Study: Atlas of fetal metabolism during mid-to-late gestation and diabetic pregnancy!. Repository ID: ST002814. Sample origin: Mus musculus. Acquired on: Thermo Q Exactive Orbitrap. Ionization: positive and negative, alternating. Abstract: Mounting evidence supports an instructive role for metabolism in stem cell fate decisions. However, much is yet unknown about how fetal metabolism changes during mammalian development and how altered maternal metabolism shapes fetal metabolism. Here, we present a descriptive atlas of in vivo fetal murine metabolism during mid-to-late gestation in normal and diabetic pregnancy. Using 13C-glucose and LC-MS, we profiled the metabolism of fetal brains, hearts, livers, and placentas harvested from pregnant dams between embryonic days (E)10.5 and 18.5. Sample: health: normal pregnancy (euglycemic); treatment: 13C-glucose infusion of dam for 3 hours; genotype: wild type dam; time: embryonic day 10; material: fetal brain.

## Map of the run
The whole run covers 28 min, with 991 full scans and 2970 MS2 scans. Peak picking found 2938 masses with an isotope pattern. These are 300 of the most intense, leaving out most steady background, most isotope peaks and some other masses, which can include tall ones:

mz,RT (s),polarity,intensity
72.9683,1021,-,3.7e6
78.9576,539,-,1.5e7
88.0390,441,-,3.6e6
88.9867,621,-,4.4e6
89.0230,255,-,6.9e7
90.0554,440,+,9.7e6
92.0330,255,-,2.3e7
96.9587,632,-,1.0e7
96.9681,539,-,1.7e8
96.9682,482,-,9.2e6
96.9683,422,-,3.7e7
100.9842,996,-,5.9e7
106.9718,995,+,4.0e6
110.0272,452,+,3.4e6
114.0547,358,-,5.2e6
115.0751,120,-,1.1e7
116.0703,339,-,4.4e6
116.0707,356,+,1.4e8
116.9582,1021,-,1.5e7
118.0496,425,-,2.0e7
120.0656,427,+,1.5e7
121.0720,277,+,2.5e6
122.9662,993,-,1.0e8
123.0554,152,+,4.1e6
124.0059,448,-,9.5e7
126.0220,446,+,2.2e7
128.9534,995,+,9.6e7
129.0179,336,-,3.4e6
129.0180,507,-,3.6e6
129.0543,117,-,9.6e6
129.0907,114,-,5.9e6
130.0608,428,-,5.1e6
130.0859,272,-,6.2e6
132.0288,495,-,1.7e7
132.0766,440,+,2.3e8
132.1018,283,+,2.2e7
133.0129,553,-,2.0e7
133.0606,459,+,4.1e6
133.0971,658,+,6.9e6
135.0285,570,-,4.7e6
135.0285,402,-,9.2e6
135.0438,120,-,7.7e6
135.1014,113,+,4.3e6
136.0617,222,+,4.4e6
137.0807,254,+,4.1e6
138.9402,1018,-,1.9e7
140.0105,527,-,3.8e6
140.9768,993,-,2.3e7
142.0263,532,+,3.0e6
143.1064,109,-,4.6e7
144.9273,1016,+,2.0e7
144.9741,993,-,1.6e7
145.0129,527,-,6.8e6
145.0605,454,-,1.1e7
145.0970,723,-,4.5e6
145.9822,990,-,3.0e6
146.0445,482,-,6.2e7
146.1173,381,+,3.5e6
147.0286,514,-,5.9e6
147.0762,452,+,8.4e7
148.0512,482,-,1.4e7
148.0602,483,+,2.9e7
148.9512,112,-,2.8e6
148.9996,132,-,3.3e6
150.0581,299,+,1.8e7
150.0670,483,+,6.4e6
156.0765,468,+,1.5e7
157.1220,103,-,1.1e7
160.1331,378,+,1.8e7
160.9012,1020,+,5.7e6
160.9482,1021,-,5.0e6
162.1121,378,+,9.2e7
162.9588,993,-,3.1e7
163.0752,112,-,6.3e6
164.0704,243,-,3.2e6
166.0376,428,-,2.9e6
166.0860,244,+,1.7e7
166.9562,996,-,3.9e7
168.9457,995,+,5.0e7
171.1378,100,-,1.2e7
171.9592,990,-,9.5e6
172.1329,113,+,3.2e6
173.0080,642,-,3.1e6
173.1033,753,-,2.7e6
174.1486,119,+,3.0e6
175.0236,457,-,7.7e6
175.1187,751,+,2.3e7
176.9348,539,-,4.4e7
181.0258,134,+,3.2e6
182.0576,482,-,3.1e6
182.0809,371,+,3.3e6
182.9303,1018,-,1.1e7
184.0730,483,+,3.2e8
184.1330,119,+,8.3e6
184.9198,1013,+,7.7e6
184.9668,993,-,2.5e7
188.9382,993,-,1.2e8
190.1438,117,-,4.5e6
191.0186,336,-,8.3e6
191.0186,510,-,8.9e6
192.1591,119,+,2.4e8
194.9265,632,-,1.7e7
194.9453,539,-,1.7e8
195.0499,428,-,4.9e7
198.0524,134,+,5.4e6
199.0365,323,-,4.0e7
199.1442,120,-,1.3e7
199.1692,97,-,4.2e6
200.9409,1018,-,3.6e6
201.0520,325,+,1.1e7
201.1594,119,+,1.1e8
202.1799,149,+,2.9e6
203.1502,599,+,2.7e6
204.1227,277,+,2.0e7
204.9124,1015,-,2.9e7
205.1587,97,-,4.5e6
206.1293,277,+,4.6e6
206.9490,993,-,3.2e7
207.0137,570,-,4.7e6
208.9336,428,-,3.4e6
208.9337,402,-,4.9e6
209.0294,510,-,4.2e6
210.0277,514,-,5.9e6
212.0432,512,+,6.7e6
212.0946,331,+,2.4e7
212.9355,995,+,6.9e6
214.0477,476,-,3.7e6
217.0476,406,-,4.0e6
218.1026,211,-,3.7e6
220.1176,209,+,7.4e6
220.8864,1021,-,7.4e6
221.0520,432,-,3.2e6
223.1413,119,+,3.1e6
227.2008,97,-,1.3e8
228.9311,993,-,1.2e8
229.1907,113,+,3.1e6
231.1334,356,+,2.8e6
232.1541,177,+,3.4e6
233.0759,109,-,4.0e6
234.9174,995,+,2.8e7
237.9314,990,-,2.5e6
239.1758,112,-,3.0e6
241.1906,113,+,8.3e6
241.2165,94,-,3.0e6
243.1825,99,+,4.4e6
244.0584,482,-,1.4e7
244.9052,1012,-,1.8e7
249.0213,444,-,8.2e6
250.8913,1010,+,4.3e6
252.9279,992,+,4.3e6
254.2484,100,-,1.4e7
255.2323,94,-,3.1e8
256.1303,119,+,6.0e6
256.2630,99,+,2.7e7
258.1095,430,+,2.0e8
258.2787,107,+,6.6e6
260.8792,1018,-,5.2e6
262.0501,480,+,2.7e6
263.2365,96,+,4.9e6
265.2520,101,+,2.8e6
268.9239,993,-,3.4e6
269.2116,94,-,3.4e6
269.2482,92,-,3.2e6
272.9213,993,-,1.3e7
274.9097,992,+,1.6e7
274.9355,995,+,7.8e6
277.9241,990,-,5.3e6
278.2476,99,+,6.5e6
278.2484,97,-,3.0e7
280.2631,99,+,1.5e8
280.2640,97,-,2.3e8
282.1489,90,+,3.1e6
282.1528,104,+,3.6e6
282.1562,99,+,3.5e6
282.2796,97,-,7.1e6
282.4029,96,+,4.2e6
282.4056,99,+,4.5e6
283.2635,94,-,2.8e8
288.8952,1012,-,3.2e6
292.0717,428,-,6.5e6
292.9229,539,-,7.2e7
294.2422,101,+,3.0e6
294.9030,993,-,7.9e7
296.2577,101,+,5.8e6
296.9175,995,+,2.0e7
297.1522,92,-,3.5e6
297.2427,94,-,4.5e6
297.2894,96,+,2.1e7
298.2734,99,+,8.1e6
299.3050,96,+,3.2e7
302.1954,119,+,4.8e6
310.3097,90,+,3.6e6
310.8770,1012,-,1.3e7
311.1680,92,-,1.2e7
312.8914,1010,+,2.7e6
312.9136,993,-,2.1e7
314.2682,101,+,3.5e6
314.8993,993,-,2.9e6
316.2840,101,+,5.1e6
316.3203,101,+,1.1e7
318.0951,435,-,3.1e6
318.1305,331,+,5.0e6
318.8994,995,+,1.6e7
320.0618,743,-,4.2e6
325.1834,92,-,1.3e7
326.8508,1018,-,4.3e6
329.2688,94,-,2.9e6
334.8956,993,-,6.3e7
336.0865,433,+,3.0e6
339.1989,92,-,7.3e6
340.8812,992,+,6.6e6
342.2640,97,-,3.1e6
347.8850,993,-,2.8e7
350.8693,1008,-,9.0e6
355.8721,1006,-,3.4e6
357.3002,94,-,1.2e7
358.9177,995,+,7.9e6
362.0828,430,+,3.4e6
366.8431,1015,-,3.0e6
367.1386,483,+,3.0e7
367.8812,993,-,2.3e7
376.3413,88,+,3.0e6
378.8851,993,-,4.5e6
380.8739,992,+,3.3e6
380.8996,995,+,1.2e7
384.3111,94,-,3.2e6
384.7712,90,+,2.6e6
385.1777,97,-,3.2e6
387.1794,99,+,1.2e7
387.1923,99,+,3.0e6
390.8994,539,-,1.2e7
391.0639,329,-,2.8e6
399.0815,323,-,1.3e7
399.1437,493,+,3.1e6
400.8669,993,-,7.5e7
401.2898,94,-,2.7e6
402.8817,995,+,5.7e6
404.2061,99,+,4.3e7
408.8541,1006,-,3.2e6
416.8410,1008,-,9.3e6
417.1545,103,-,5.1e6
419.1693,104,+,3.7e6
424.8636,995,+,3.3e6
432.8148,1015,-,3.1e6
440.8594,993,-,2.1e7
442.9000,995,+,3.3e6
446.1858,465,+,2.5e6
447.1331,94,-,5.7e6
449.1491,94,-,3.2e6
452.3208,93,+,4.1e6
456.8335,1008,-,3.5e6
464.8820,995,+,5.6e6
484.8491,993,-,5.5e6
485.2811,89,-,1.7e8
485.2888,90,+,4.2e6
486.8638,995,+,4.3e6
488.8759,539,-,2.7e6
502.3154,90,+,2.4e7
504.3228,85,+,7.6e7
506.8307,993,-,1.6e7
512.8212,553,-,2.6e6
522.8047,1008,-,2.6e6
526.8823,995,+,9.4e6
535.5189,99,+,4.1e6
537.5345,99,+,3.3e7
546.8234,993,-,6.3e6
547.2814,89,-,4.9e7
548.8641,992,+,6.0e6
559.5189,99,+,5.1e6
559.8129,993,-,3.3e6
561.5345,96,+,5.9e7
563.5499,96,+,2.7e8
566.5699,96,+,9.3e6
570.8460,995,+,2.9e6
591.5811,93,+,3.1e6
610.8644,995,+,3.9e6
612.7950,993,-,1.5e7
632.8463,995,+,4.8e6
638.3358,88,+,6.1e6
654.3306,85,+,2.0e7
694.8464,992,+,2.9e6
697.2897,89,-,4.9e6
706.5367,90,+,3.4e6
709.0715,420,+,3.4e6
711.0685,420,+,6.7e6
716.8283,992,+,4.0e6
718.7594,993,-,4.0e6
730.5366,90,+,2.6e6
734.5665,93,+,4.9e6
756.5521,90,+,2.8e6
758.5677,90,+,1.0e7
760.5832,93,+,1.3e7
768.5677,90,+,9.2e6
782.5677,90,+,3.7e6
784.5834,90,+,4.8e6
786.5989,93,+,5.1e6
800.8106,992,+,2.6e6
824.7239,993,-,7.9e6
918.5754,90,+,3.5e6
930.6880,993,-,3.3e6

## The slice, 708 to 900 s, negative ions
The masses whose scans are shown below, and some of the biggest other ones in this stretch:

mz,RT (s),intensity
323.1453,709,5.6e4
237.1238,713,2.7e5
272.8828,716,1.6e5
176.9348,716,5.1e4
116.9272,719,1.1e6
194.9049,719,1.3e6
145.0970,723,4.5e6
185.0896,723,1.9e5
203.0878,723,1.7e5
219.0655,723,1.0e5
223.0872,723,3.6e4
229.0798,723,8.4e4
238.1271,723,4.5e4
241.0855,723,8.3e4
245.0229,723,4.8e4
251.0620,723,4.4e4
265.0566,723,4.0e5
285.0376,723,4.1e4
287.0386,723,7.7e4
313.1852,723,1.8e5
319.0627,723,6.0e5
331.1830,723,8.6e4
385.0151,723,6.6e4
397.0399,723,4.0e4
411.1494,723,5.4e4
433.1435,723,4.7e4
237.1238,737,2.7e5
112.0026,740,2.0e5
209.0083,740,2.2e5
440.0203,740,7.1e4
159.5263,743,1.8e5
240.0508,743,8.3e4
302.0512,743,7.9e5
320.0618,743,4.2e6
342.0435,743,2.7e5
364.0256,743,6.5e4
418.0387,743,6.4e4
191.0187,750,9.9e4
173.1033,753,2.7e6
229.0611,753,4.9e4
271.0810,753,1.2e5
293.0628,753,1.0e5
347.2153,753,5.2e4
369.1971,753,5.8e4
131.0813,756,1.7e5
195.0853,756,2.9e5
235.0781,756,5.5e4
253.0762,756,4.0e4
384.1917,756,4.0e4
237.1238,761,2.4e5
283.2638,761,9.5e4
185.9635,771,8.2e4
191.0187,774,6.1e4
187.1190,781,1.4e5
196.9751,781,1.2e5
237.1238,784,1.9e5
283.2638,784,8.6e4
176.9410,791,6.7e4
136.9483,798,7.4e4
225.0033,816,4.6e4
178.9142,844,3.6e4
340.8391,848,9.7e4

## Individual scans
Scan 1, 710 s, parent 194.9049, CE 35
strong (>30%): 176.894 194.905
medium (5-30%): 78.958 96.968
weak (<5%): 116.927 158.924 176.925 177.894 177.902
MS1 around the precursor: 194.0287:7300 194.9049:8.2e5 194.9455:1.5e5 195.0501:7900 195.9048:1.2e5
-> Likely inorganic or metal-containing ion. Confidence 0.80.

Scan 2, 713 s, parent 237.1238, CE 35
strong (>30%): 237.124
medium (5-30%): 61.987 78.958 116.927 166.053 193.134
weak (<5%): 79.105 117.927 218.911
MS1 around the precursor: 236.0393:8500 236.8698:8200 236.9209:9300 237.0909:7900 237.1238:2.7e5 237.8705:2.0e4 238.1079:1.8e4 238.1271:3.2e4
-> Ion formula probably C12H17N2O3-. This scan alone may not settle the call.

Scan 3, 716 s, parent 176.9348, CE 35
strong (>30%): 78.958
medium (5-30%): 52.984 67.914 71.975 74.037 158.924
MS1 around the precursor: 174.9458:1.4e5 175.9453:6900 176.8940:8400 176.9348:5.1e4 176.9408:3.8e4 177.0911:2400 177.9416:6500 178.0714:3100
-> Losses from the precursor: H3PO4 to 78.958. The spectrum may be mixed.

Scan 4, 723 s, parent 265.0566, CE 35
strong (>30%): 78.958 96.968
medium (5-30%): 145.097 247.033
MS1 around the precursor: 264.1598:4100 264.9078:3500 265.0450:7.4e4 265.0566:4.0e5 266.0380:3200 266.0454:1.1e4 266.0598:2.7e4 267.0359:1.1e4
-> Likely inorganic or metal-containing ion. Confidence 0.80.

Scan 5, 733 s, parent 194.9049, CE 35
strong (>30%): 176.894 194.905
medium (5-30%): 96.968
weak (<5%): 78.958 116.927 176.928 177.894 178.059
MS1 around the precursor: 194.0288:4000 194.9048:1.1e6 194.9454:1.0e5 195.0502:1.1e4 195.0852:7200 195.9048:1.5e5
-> Likely inorganic or metal-containing ion. Confidence 0.80.

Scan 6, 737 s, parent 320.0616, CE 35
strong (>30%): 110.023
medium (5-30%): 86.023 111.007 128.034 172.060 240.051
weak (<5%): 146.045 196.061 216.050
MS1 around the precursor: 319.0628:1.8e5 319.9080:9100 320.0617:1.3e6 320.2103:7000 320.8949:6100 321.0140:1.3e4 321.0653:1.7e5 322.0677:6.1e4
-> Ion formula probably C11H14NO10-. Another ion of the same compound would help confirm this.

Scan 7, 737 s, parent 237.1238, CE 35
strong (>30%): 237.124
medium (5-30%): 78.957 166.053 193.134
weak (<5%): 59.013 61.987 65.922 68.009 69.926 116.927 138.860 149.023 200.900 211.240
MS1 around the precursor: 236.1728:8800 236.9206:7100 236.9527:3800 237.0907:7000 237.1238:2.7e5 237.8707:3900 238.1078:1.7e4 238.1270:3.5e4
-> Ion formula probably C12H17N2O3-. This scan alone may not settle the call.

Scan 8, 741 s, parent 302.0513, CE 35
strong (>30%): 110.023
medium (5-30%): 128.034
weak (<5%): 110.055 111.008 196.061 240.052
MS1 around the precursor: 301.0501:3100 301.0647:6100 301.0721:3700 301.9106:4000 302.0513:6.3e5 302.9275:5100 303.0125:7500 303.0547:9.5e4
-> The ion is C11H12NO9-. Another ion of the same compound would help confirm this.

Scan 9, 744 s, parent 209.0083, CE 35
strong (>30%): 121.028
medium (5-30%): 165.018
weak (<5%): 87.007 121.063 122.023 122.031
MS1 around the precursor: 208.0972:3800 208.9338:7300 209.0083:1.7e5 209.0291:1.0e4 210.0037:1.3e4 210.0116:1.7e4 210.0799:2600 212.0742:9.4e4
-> Ion formula probably C9H5O6-. This scan alone may not settle the call.

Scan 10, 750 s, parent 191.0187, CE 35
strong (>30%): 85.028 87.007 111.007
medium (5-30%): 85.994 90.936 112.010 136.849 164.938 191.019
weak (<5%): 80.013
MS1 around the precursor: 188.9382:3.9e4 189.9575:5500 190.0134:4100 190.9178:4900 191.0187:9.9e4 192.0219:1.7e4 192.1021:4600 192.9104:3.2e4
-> The ion is C6H7O7-. This scan alone may not settle the call.

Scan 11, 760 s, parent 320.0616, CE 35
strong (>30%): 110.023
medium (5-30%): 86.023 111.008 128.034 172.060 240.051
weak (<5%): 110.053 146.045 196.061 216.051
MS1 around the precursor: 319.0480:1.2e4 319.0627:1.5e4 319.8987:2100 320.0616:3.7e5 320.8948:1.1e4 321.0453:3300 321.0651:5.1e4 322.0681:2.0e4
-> Ion formula probably C11H14NO10-. Another ion of the same compound would help confirm this.

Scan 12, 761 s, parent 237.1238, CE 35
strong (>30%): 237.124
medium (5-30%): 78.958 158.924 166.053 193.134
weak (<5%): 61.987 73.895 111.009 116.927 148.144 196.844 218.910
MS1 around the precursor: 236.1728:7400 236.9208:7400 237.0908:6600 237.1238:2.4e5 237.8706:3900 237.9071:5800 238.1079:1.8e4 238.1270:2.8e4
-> Ion formula probably C12H17N2O3-. This scan alone may not settle the call.

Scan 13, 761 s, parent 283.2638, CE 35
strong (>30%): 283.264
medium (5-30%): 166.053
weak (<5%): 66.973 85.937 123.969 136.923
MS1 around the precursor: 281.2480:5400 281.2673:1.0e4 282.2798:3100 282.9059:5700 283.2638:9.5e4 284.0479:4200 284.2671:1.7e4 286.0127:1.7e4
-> The ion is C18H35O2-.

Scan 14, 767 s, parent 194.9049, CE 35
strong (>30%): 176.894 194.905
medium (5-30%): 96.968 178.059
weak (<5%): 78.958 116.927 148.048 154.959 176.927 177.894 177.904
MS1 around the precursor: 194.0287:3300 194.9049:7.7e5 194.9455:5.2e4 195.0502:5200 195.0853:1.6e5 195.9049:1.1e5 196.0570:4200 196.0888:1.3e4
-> Likely inorganic or metal-containing ion. Confidence 0.80.

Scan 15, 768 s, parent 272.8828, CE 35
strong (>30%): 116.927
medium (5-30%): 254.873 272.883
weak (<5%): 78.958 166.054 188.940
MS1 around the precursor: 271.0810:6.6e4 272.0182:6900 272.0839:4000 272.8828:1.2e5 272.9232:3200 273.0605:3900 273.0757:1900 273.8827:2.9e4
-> Likely inorganic or metal-containing ion. Confidence 0.80.

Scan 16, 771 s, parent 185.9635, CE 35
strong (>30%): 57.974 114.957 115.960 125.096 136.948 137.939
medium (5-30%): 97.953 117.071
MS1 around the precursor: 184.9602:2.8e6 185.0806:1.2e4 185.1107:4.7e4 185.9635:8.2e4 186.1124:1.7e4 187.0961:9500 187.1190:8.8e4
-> Likely inorganic or metal-containing ion. Confidence 0.80.

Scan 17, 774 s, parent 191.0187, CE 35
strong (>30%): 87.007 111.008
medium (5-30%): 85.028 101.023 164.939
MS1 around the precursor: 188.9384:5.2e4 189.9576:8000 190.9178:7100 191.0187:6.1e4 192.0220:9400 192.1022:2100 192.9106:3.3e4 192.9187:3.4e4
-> The ion is C6H7O7-. This scan alone may not settle the call.

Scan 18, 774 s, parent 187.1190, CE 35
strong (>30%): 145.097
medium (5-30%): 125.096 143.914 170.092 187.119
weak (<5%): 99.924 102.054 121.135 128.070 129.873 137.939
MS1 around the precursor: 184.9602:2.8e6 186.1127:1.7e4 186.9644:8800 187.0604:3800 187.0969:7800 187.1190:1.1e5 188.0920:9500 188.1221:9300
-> [M-H]- of C7H16N4O2; best candidate, uncertain: Homoarginine, N=C(N)NCCCCC(N)C(=O)O.

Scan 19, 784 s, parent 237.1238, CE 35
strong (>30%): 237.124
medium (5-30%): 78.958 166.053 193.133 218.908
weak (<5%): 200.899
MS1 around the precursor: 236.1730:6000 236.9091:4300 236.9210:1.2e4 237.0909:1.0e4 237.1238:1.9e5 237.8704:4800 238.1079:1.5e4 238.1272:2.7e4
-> Ion formula probably C12H17N2O3-. This scan alone may not settle the call.

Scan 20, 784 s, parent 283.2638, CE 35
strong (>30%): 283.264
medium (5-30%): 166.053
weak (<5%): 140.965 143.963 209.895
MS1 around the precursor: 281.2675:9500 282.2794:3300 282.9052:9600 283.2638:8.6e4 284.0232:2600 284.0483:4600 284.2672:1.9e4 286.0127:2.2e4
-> The ion is C18H35O2-.

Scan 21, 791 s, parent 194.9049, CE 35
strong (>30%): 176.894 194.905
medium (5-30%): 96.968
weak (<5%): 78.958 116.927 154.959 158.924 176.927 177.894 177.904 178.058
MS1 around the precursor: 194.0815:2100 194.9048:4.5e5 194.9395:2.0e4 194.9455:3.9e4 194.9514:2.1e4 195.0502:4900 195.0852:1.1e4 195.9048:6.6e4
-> Likely inorganic or metal-containing ion. Confidence 0.80.

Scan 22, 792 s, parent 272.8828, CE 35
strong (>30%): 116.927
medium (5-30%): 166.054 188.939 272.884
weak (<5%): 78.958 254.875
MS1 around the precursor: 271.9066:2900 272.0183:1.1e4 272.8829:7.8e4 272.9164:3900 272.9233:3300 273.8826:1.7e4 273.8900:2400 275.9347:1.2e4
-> Likely inorganic or metal-containing ion. Confidence 0.80.

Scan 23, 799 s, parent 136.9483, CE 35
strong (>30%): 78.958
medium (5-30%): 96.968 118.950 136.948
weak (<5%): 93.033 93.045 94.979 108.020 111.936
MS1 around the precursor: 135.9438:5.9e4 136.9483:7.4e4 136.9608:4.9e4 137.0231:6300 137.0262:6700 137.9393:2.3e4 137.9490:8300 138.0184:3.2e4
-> Likely inorganic or metal-containing ion. Confidence 0.80. The spectrum may be mixed.

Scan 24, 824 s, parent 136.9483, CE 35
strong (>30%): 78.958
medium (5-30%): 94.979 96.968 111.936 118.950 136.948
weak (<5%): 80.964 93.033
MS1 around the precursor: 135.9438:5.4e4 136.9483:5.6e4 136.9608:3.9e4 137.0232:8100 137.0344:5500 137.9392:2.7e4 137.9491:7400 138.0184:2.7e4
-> Likely inorganic or metal-containing ion. Confidence 0.80. The spectrum may be mixed.

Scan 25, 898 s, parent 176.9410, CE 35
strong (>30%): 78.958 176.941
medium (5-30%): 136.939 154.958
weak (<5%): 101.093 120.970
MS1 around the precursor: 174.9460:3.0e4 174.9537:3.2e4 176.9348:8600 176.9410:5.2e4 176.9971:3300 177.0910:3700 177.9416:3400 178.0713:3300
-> Likely inorganic or metal-containing ion. Confidence 0.65.

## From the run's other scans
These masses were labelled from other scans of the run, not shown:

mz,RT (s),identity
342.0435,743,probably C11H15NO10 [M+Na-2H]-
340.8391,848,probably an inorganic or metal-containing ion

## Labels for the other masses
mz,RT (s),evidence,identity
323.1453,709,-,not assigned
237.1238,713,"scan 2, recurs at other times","tentatively C12H17N2O3- (perhaps background, or a peak's tail)"
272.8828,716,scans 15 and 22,probably an inorganic or metal-containing ion
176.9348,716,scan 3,not assigned
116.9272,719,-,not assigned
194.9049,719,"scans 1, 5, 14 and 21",probably an inorganic or metal-containing ion
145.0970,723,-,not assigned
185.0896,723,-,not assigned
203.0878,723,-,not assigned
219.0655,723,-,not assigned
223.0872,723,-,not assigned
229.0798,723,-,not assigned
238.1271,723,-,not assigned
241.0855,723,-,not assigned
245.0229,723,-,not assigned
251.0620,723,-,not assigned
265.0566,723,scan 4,probably an inorganic or metal-containing ion
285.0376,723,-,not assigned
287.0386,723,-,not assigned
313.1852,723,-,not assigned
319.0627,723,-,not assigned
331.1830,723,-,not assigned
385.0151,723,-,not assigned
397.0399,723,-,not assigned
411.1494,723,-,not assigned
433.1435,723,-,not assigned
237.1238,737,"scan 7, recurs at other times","tentatively C12H17N2O3- (perhaps background, or a peak's tail)"
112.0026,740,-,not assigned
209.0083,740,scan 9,tentatively C9H5O6-
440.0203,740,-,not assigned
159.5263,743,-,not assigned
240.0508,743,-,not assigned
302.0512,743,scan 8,probably C11H12NO9-
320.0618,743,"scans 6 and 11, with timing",probably [M-H]- of the molecule that gives 342.0435 (C11H15NO10)
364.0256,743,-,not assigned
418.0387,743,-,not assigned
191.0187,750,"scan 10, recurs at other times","probably C6H7O7- (perhaps background, or a peak's tail)"
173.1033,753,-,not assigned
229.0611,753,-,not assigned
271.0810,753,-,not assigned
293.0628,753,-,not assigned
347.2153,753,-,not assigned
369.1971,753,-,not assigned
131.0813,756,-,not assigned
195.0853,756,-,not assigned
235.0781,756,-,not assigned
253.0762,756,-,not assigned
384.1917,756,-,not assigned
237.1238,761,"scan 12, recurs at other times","tentatively C12H17N2O3- (perhaps background, or a peak's tail)"
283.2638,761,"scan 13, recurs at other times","probably C18H35O2- (perhaps background, or a peak's tail)"
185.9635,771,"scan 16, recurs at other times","probably an inorganic or metal-containing ion (perhaps background, or a peak's tail)"
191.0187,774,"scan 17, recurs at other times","probably C6H7O7- (perhaps background, or a peak's tail)"
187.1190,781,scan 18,"tentatively Homoarginine, C7H16N4O2 [M-H]-"
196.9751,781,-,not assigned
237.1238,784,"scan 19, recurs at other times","tentatively C12H17N2O3- (perhaps background, or a peak's tail)"
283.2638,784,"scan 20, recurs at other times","probably C18H35O2- (perhaps background, or a peak's tail)"
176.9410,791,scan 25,probably an inorganic or metal-containing ion
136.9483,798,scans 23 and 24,probably an inorganic or metal-containing ion
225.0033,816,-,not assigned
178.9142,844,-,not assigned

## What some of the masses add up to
- At 743 s, 2 masses probably come from one molecule, C11H15NO10: 342.0435 [M+Na-2H]- and 320.0618 [M-H]-.